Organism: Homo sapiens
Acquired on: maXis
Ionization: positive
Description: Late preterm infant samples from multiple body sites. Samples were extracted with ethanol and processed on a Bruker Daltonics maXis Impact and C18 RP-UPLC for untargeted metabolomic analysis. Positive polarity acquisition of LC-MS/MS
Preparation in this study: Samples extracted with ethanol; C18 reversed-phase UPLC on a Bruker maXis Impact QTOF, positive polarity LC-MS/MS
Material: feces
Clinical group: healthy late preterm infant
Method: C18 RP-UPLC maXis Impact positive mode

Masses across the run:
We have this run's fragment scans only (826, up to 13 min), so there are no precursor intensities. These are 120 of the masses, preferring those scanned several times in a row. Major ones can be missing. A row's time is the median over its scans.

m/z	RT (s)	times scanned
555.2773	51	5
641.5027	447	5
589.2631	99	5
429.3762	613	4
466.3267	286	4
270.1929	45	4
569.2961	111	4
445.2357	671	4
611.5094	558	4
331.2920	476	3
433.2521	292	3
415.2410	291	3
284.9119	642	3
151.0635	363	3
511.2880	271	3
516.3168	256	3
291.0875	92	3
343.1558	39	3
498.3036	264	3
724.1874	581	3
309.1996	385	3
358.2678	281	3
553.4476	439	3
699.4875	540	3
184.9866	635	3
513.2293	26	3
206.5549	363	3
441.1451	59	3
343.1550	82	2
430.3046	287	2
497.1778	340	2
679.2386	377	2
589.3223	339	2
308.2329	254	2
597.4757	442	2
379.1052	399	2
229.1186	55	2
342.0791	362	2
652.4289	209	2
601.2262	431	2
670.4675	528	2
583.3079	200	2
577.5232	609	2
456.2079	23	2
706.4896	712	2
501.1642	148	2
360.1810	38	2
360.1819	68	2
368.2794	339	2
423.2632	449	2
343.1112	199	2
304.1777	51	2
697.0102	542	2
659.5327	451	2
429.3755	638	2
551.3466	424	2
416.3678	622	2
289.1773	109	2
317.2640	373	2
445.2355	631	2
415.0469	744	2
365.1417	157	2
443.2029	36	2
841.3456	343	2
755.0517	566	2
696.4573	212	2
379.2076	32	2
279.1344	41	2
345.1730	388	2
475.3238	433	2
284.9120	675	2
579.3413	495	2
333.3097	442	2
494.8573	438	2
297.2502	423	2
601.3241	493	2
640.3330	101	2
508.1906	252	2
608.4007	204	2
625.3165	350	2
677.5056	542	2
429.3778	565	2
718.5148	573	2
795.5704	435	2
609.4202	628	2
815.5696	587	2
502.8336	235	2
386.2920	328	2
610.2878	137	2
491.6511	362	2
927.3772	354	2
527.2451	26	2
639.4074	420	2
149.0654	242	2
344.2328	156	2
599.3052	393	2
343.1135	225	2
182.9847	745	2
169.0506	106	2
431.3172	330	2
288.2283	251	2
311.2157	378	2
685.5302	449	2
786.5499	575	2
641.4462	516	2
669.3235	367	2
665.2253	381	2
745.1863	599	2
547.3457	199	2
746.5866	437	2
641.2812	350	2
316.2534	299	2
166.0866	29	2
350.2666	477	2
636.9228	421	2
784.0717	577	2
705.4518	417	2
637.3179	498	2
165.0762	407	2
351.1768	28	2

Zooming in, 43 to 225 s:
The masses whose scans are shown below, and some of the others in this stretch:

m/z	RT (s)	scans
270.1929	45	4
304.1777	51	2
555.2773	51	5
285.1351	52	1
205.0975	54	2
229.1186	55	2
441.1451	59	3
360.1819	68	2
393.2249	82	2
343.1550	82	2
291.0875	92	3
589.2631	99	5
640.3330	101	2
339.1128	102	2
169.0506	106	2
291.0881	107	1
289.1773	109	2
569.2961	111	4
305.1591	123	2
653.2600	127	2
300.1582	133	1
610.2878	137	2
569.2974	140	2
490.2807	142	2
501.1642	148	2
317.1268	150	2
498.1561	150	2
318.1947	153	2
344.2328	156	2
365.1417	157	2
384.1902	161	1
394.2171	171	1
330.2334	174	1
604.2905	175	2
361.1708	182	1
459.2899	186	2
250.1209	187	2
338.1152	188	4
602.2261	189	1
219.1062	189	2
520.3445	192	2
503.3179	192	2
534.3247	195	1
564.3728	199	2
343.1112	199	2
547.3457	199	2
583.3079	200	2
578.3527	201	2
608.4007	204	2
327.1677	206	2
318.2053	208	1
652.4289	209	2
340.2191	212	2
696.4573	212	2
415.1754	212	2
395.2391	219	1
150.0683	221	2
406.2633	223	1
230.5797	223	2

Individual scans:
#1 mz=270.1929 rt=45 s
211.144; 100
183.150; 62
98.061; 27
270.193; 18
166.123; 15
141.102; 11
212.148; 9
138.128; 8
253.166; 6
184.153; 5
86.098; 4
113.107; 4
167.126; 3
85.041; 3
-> Ion C12H24N5O2+, likely [M+H]+ of C12H23N5O2; structure open. Confidence 0.98.
Assigned peaks:
- 86.098 = C5H12N+
- 98.061 = C5H8NO+
- 113.107 = C6H13N2+
- 138.128 = C9H16N+
- 141.102 = C7H13N2O+
- 166.123 = C10H16NO+
- 183.150 = C10H19N2O+
- 211.144 = C11H19N2O2+
- 253.166 = C12H21N4O2+
- 270.193 = C12H24N5O2+ precursor
Chance of each structure for C12H23N5O2 [M+H]+:
- cyclo(L-Leu-Arg), CC(C)CC1NC(=O)C(CCCNC(=N)N)NC1=O 0.44
- CCC(C)C1NC(=O)C(CCCNC(=N)N)NC1=O (in silico) 0.07
- something else 0.49

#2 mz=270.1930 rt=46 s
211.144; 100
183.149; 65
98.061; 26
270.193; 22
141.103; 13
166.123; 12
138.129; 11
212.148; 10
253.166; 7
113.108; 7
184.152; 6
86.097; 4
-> Ion C12H24N5O2+, likely [M+H]+ of C12H23N5O2; structure open. Confidence 0.98. Class: Carboxylic acids and derivatives.
Assigned peaks:
- 86.097 = C5H12N+
- 98.061 = C5H8NO+
- 113.108 = C6H13N2+
- 138.129 = C9H16N+
- 141.103 = C7H13N2O+
- 166.123 = C10H16NO+
- 183.149 = C10H19N2O+
- 211.144 = C11H19N2O2+
- 253.166 = C12H21N4O2+
- 270.193 = C12H24N5O2+ precursor
Chance of each structure for C12H23N5O2 [M+H]+:
- cyclo(L-Leu-Arg), CC(C)CC1NC(=O)C(CCCNC(=N)N)NC1=O 0.44
- CCC(C)C1NC(=O)C(CCCNC(=N)N)NC1=O (in silico) 0.07
- something else 0.49

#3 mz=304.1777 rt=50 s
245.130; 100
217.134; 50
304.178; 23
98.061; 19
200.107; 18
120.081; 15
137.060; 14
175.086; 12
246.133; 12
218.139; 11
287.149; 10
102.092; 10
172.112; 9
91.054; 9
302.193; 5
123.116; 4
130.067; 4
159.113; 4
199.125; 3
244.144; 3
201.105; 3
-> Likely N=C(N)NCCCC1NC(=O)C(Cc2ccccc2)NC1=O or a close isomer (C15H21N5O2, [M+H]+). Confidence 0.74. Class: Carboxylic acids and derivatives.
Assigned peaks:
- 91.054 = C7H7+
- 98.061 = C5H8NO+
- 102.092 = C5H12NO+
- 120.081 = C8H10N+
- 123.116 = C9H15+
- 137.060 = C8H9O2+
- 172.112 = C12H14N+
- 175.086 = C10H11N2O+
- 200.107 = C13H14NO+
- 217.134 = C13H17N2O+
- 245.130 = C14H17N2O2+
- 287.149 = C15H19N4O2+
- 304.178 = C15H22N5O2+ precursor

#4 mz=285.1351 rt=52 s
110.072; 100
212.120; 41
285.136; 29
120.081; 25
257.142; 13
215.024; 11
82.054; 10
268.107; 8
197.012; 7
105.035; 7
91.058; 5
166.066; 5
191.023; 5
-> [M+H]+ of C15H16N4O2; a weak lead is CYCLO(-HIS-PHE), O=C1NC(Cc2cnc[nH]2)C(=O)NC1Cc1ccccc1 or something close to it. Confidence 0.70. Class: Carboxylic acids and derivatives.
Assigned peaks:
- 105.035 = C7H5O+
- 110.072 = C5H8N3+
- 120.081 = C8H10N+
- 166.066 = C12H8N+
- 212.120 = C13H14N3+
- 257.142 = C14H17N4O+
- 268.107 = C15H14N3O2+
- 285.136 = C15H17N4O2+ precursor

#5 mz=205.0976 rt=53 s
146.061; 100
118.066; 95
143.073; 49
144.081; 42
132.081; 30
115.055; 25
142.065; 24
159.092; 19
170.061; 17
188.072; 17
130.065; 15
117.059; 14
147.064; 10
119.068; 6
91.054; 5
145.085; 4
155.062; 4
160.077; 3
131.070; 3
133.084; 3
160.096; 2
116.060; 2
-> Neutral formula C11H12N2O2 ([M+H]+); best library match Tryptophan, SMILES NC(Cc1c[nH]c2ccccc12)C(=O)O. Regioisomers cannot be ruled out by MS2.
Assigned peaks:
- 91.054 = C7H7+
- 115.055 = C9H7+
- 118.066 = C8H8N+ (*c1c[nH]c2ccccc12)
- 130.065 = C9H8N+ indolylmethyl (quinolinium)
- 132.081 = C9H10N+ (*Cc1c[nH]c2ccccc12)
- 142.065 = C10H8N+
- 144.081 = C10H10N+
- 146.061 = C9H8NO+
- 159.092 = C10H11N2+ tryptophan immonium
- 170.061 = C11H8NO+
- 188.072 = C11H10NO2+

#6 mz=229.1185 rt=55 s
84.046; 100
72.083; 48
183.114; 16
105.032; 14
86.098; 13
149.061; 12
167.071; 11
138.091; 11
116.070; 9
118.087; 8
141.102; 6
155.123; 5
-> Ion C10H17N2O4+, likely [M+H]+ of C10H16N2O4; structure open. Confidence 0.85. Class: Carboxylic acids and derivatives.
Assigned peaks:
- 72.083 = C4H10N+
- 84.046 = C4H6NO+
- 86.098 = C5H12N+
- 105.032 = C7H5O+
- 116.070 = C5H10NO2+
- 118.087 = C5H12NO2+
- 138.091 = C8H12NO+
- 141.102 = C7H13N2O+
- 149.061 = C9H9O2+
- 167.071 = C9H11O3+
- 183.114 = C9H15N2O2+
Chance of each structure:
- Pyroglutamylvaline, CC(C)C(NC(=O)C1CCC(=O)N1)C(=O)O as [M+H]+ 0.08
- H-glu-val-oh, CC(C)C(NC(=O)C(N)CCC(=O)O)C(=O)O as [M+H-H2O]+ 0.05
- something else 0.87

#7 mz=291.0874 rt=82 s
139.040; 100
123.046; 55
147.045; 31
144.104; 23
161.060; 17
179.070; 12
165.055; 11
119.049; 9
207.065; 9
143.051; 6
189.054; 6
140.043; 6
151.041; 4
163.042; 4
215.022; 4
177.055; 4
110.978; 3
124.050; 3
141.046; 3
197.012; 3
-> [M+H]+ of epicatechin (C15H14O6); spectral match. Oc1cc(O)cc2c1CC(O)C(c1ccc(O)c(O)c1)O2 Alternative with the same formula: 3`,4,4`,5,7-Pentahydroxyflavan (Oc1cc(O)c2c(c1)OC(c1ccc(O)c(O)c1)CC2O).
Assigned peaks:
- 119.049 = C8H7O+
- 123.046 = C7H7O2+
- 139.040 = C7H7O3+
- 143.051 = C10H7O+
- 147.045 = C9H7O2+
- 151.041 = C8H7O3+
- 161.060 = C10H9O2+
- 163.042 = C9H7O3+
- 165.055 = C9H9O3+
- 177.055 = C10H9O3+
- 179.070 = C10H11O3+
- 189.054 = C11H9O3+
- 207.065 = C11H11O4+

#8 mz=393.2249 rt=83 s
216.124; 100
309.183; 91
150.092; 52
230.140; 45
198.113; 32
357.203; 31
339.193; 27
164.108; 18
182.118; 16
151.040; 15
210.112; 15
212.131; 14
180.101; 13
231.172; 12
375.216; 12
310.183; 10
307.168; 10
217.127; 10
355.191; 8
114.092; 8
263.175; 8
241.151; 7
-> Ion C17H33N2O8+, likely [M+H]+ of C17H32N2O8; structure open. Confidence 0.97. Class: Carboxylic acids and derivatives.
Assigned peaks:
- 114.092 = C6H12NO+
- 150.092 = C9H12NO+
- 151.040 = C8H7O3+
- 164.108 = C10H14NO+
- 182.118 = C10H16NO2+
- 198.113 = C10H16NO3+
- 210.112 = C11H16NO3+
- 212.131 = C11H18NO3+
- 216.124 = C10H18NO4+
- 230.140 = C11H20NO4+
- 231.172 = C11H23N2O3+
- 263.175 = C15H23N2O2+
- 307.168 = C16H23N2O4+
- 309.183 = C16H25N2O4+
- 339.193 = C17H27N2O5+
- 357.203 = C17H29N2O6+
- 375.216 = C17H31N2O7+

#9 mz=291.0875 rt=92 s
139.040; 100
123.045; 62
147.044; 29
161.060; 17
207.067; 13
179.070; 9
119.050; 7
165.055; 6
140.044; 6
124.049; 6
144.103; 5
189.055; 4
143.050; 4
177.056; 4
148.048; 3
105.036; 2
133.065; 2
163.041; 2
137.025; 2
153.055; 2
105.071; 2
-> Putatively epicatechin (C15H14O6, [M+H]+): Oc1cc(O)c2c(c1)OC(c1ccc(O)c(O)c1)C(O)C2 The isomer 3`,4,4`,5,7-Pentahydroxyflavan (Oc1cc(O)c2c(c1)OC(c1ccc(O)c(O)c1)CC2O) fits about as well.
Assigned peaks:
- 119.050 = C8H7O+
- 123.045 = C7H7O2+
- 133.065 = C9H9O+
- 137.025 = C7H5O3+
- 139.040 = C7H7O3+
- 143.050 = C10H7O+
- 147.044 = C9H7O2+
- 153.055 = C8H9O3+
- 161.060 = C10H9O2+
- 163.041 = C9H7O3+
- 165.055 = C9H9O3+
- 177.056 = C10H9O3+
- 179.070 = C10H11O3+
- 189.055 = C11H9O3+
- 207.067 = C11H11O4+

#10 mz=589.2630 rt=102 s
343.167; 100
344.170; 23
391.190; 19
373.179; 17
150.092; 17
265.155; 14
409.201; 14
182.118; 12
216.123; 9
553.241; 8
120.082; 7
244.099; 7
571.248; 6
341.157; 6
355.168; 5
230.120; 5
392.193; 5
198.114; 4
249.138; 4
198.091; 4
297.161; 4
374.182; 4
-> Best ion formula, uncertain: C26H41N2O13+. Confidence 0.65.
Assigned peaks:
- 120.082 = C8H10N+
- 150.092 = C9H12NO+
- 182.118 = C10H16NO2+
- 198.091 = C13H12NO+
- 198.114 = C10H16NO3+
- 216.123 = C10H18NO4+
- 230.120 = C14H16NO2+
- 244.099 = C14H14NO3+
- 265.155 = C14H21N2O3+
- 341.157 = C12H25N2O9+
- 553.241 = C26H37N2O11+
- 571.248 = C26H39N2O12+

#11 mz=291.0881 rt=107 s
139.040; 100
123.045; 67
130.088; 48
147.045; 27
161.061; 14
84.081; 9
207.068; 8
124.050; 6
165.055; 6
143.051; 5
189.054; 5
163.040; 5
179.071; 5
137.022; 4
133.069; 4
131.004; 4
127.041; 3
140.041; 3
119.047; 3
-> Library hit: epicatechin; C15H14O6; [M+H]+; Oc1cc(O)c2c(c1)OC(c1ccc(O)c(O)c1)C(O)C2. The isomer 3`,4,4`,5,7-Pentahydroxyflavan (Oc1cc(O)c2c(c1)OC(c1ccc(O)c(O)c1)CC2O) fits about as well. Compound class: Phenylpropanoids and polyketides > Flavonoids.
Assigned peaks:
- 123.045 = C7H7O2+
- 127.041 = C6H7O3+
- 137.022 = C7H5O3+
- 139.040 = C7H7O3+
- 143.051 = C10H7O+
- 147.045 = C9H7O2+
- 161.061 = C10H9O2+
- 163.040 = C9H7O3+
- 165.055 = C9H9O3+
- 179.071 = C10H11O3+
- 189.054 = C11H9O3+
- 207.068 = C11H11O4+

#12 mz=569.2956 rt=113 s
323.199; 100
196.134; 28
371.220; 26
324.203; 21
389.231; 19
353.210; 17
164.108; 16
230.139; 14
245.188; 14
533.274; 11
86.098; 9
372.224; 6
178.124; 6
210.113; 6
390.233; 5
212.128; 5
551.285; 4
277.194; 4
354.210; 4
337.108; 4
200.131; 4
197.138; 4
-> Mass differences fit 2 H2O to 533.274, C6H12O6 to 389.231, C12H20O10 to 245.188. Low-mass fragments fit 86.098 C5H12N+. Tentative formulas, best first: C24H45N2O13+, score 0.09. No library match.

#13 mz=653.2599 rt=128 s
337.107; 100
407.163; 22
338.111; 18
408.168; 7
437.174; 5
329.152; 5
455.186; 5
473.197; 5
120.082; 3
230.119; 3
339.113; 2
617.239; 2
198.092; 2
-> Tentative formulas, best first: C30H41N2O14+, score 0.16. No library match.

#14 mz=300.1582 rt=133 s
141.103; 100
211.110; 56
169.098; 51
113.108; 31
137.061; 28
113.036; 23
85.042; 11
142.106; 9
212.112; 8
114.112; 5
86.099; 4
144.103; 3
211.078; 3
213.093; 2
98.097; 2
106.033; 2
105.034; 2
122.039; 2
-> Ion C13H22N3O5+, likely [M+H]+ of C13H21N3O5; structure open. Confidence 0.71. Class: Carboxylic acids and derivatives.
Assigned peaks:
- 113.036 = C4H5N2O2+
- 113.108 = C6H13N2+
- 137.061 = C8H9O2+
- 141.103 = C7H13N2O+
- 169.098 = C8H13N2O2+
- 211.110 = C10H15N2O3+

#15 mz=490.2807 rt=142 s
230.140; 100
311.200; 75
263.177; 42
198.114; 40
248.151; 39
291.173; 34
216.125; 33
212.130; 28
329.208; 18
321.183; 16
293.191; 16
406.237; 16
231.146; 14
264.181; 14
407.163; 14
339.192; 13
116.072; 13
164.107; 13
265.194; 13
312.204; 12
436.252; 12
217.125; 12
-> Ion C22H40N3O9+, likely [M+H]+ of C22H39N3O9; structure open. Confidence 0.89. Class: Carboxylic acids and derivatives.
Assigned peaks:
- 116.072 = C5H10NO2+
- 164.107 = C10H14NO+
- 198.114 = C10H16NO3+
- 212.130 = C11H18NO3+
- 216.125 = C10H18NO4+
- 230.140 = C11H20NO4+
- 248.151 = C11H22NO5+
- 263.177 = C15H23N2O2+
- 329.208 = C16H29N2O5+
- 339.192 = C17H27N2O5+
- 406.237 = C21H32N3O5+
- 436.252 = C20H38NO9+

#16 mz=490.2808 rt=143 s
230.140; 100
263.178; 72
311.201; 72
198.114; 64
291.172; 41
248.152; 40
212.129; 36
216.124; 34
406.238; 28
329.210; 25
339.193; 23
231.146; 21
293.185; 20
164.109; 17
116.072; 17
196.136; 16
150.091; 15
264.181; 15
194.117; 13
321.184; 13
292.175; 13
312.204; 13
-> Ion C22H40N3O9+, likely [M+H]+ of C22H39N3O9; structure open. Confidence 0.97. Class: Carboxylic acids and derivatives.
Assigned peaks:
- 116.072 = C5H10NO2+
- 150.091 = C9H12NO+
- 164.109 = C10H14NO+
- 196.136 = C11H18NO2+
- 198.114 = C10H16NO3+
- 212.129 = C11H18NO3+
- 216.124 = C10H18NO4+
- 230.140 = C11H20NO4+
- 248.152 = C11H22NO5+
- 293.185 = C16H25N2O3+
- 339.193 = C17H27N2O5+
- 406.238 = C21H32N3O5+
Chance of each structure for C22H39N3O9 [M+H]+:
- CC(C)CC(NCC(=O)C(O)C(O)C(O)CO)C(=O)NC(C(=O)N1CCCC1C(=O)O)C(C)C (in silico) 0.10
- CCC(C)C(NCC(=O)C(O)C(O)C(O)CO)C(=O)NC(C(=O)N1CCCC1C(=O)O)C(C)C (in silico) 0.05
- something else 0.85

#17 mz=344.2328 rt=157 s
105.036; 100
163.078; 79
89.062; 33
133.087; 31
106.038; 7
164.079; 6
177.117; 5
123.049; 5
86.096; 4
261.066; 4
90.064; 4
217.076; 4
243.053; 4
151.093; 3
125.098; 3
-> heptaethylene glycol, OCCOCCOCCOCCOCCOCCOCCO; C14H30O8, [M+NH4]+. No standard was run. Confidence 0.95.
Assigned peaks:
- 89.062 = C4H9O2+ (*CCOCCO)
- 105.036 = C7H5O+
- 133.087 = C6H13O3+ (*CCOCCOCCO)
- 163.078 = C10H11O2+
Chance of each structure for C14H30O8 [M+NH4]+:
- heptaethylene glycol, OCCOCCOCCOCCOCCOCCOCCO 0.95
- something else 0.05

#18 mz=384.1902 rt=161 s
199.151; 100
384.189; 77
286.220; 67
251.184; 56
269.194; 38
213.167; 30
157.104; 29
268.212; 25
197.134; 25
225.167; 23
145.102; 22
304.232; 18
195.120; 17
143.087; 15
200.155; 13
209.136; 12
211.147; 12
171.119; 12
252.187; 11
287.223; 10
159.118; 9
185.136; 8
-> Ion C19H30NO5S+, likely [M+H]+ of C19H29NO5S; structure open. Confidence 0.85. Class: Steroids and steroid derivatives.
Assigned peaks:
- 143.087 = C11H11+
- 145.102 = C11H13+
- 159.118 = C12H15+
- 185.136 = C11H21S+
- 197.134 = C15H17+
- 211.147 = C16H19+
- 268.212 = C16H30NS+
- 269.194 = C16H29OS+
- 286.220 = C19H28NO+
- 304.232 = C19H30NO2+
- 384.189 = C19H30NO5S+ precursor

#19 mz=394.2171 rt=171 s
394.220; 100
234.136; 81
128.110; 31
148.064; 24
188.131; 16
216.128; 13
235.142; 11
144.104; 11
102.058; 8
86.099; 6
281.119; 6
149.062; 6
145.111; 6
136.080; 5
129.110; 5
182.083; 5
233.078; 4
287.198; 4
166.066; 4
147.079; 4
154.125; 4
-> Best ion formula, uncertain: C23H28N3O3+. A better scan would help confirm this. Confidence 0.61.
Assigned peaks:
- 144.104 = C7H14NO2+
- 147.079 = C5H11N2O3+
- 149.062 = C9H9O2+
- 154.125 = C9H16NO+
- 166.066 = C12H8N+
- 182.083 = C9H12NO3+
- 188.131 = C9H18NO3+
- 281.119 = C18H17O3+
Chance of each structure for C23H27N3O3 [M+H]+:
- CCOc1cc(C(=O)N(C)CCCc2cc(-c3ccccc3)n[nH]2)ccc1OC 0.04
- CCOc1ccc(C(=O)NCCCc2cn(-c3ccccc3)nc2C)cc1OC 0.03
- CCOc1ccc(C(=O)N2CCCN(Cc3ccc(C#N)cc3)CC2)cc1OC 0.03
- something else 0.90

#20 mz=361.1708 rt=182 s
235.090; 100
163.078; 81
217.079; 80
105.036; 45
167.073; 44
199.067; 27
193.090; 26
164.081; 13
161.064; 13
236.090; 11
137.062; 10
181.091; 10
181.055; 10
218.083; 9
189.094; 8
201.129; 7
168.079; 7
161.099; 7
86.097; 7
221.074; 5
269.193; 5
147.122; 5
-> Low-mass fragments fit 86.097 C5H12N+. Tentative formulas, best first: C18H25N4O2S+, score 0.17. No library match.

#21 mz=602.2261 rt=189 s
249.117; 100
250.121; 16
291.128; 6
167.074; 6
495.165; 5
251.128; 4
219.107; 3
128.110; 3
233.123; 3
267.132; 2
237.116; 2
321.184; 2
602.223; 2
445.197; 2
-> Best ion formula, uncertain: C29H33N5NaO8+. Another ion of the same compound would help confirm this. Confidence 0.88.

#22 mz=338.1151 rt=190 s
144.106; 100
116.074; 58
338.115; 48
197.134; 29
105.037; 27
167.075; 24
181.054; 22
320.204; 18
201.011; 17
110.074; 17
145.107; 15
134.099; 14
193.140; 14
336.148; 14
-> Precursor ion composition C16H18F2N3OS+; no structure assigned.
Assigned peaks:
- 105.037 = C4H9OS+
- 193.140 = C13H18F+
- 338.115 = C16H18F2N3OS+ precursor

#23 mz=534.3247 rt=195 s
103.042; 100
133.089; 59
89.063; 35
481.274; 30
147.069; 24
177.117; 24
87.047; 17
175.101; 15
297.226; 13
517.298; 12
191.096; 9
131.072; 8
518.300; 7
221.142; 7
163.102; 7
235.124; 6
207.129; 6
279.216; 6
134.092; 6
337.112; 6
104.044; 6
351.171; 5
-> Mass differences fit NH3 to 517.298. No confident formula. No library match.

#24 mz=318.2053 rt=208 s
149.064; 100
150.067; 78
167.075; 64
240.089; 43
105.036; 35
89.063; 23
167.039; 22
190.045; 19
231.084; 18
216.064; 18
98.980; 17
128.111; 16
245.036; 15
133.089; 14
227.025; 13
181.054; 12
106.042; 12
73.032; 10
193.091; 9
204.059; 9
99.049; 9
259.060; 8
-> Best ion formula, uncertain: C19H28NO3+. Some main peaks are unassigned, so the spectrum may be mixed.

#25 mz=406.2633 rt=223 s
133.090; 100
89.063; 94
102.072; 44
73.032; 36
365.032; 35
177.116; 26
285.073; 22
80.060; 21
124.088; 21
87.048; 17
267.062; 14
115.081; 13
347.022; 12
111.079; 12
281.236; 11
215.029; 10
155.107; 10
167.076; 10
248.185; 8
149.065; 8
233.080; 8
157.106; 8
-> Best ion formula, uncertain: C23H36NO5+. A better scan would help confirm this. Some main peaks are unassigned, so the spectrum may be mixed.

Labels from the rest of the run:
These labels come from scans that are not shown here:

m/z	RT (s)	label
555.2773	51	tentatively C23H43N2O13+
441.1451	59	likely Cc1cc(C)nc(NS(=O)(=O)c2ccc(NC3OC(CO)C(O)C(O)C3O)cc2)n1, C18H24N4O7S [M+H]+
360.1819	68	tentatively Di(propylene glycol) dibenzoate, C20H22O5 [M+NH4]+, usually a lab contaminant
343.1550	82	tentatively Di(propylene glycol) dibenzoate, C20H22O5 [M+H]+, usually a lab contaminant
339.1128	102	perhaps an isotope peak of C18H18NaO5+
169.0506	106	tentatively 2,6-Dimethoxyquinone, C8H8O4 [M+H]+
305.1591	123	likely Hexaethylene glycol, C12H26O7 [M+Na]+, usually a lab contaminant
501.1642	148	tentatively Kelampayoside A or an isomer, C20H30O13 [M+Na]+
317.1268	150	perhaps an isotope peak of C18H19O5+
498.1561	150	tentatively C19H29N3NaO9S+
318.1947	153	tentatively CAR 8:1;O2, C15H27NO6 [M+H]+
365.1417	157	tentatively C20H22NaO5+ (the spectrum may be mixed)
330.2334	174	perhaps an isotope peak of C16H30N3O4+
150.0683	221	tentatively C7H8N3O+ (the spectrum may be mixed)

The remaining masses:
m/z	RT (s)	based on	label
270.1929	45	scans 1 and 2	probably C12H23N5O2 [M+H]+
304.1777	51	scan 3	likely N=C(N)NCCCC1NC(=O)C(Cc2ccccc2)NC1=O or an isomer, C15H21N5O2 [M+H]+
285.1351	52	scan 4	tentatively CYCLO(-HIS-PHE) or an isomer, C15H16N4O2 [M+H]+
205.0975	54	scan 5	putatively Tryptophan, C11H12N2O2 [M+H]+
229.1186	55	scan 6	probably C10H16N2O4 [M+H]+
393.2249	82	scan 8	probably C17H32N2O8 [M+H]+
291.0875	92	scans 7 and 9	putatively epicatechin or an isomer, C15H14O6 [M+H]+
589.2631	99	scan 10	tentatively C26H41N2O13+
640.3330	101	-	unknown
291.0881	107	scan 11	putatively epicatechin or an isomer, C15H14O6 [M+H]+
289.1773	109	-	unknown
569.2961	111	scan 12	unknown
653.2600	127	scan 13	unknown
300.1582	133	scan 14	probably C13H21N3O5 [M+H]+
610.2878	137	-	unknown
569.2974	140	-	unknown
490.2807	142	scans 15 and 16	probably C22H39N3O9 [M+H]+
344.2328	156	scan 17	heptaethylene glycol, C14H30O8 [M+NH4]+, usually a lab contaminant
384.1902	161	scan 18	probably C19H29NO5S [M+H]+
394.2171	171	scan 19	tentatively C23H28N3O3+
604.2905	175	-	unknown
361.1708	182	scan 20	unknown
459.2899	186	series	likely a PEG-type polymer or detergent, in a series 44.026 Da apart in neutral mass
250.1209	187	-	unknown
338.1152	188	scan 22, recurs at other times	C16H18F2N3OS+ (perhaps background, or a peak's tail)
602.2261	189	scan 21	tentatively C29H33N5NaO8+
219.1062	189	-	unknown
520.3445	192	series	likely a PEG-type polymer or detergent, in a series 44.026 Da apart in neutral mass
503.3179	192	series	likely a PEG-type polymer or detergent, in a series 44.026 Da apart in neutral mass
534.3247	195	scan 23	unknown
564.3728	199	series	likely a PEG-type polymer or detergent, in a series 44.026 Da apart in neutral mass
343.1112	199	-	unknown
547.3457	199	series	likely a PEG-type polymer or detergent, in a series 44.026 Da apart in neutral mass
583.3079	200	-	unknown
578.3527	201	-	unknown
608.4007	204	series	likely a PEG-type polymer or detergent, in a series 44.026 Da apart in neutral mass
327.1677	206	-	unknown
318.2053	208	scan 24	tentatively C19H28NO3+ (the spectrum may be mixed), in a PEG-type series, so probably a contaminant
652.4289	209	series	likely a PEG-type polymer or detergent, in a series 44.026 Da apart in neutral mass
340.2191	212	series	likely a PEG-type polymer or detergent, in a series 44.026 Da apart in neutral mass
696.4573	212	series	likely a PEG-type polymer or detergent, in a series 44.026 Da apart in neutral mass
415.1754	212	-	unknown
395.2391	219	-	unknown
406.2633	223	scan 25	tentatively C23H36NO5+ (the spectrum may be mixed), in a PEG-type series, so probably a contaminant
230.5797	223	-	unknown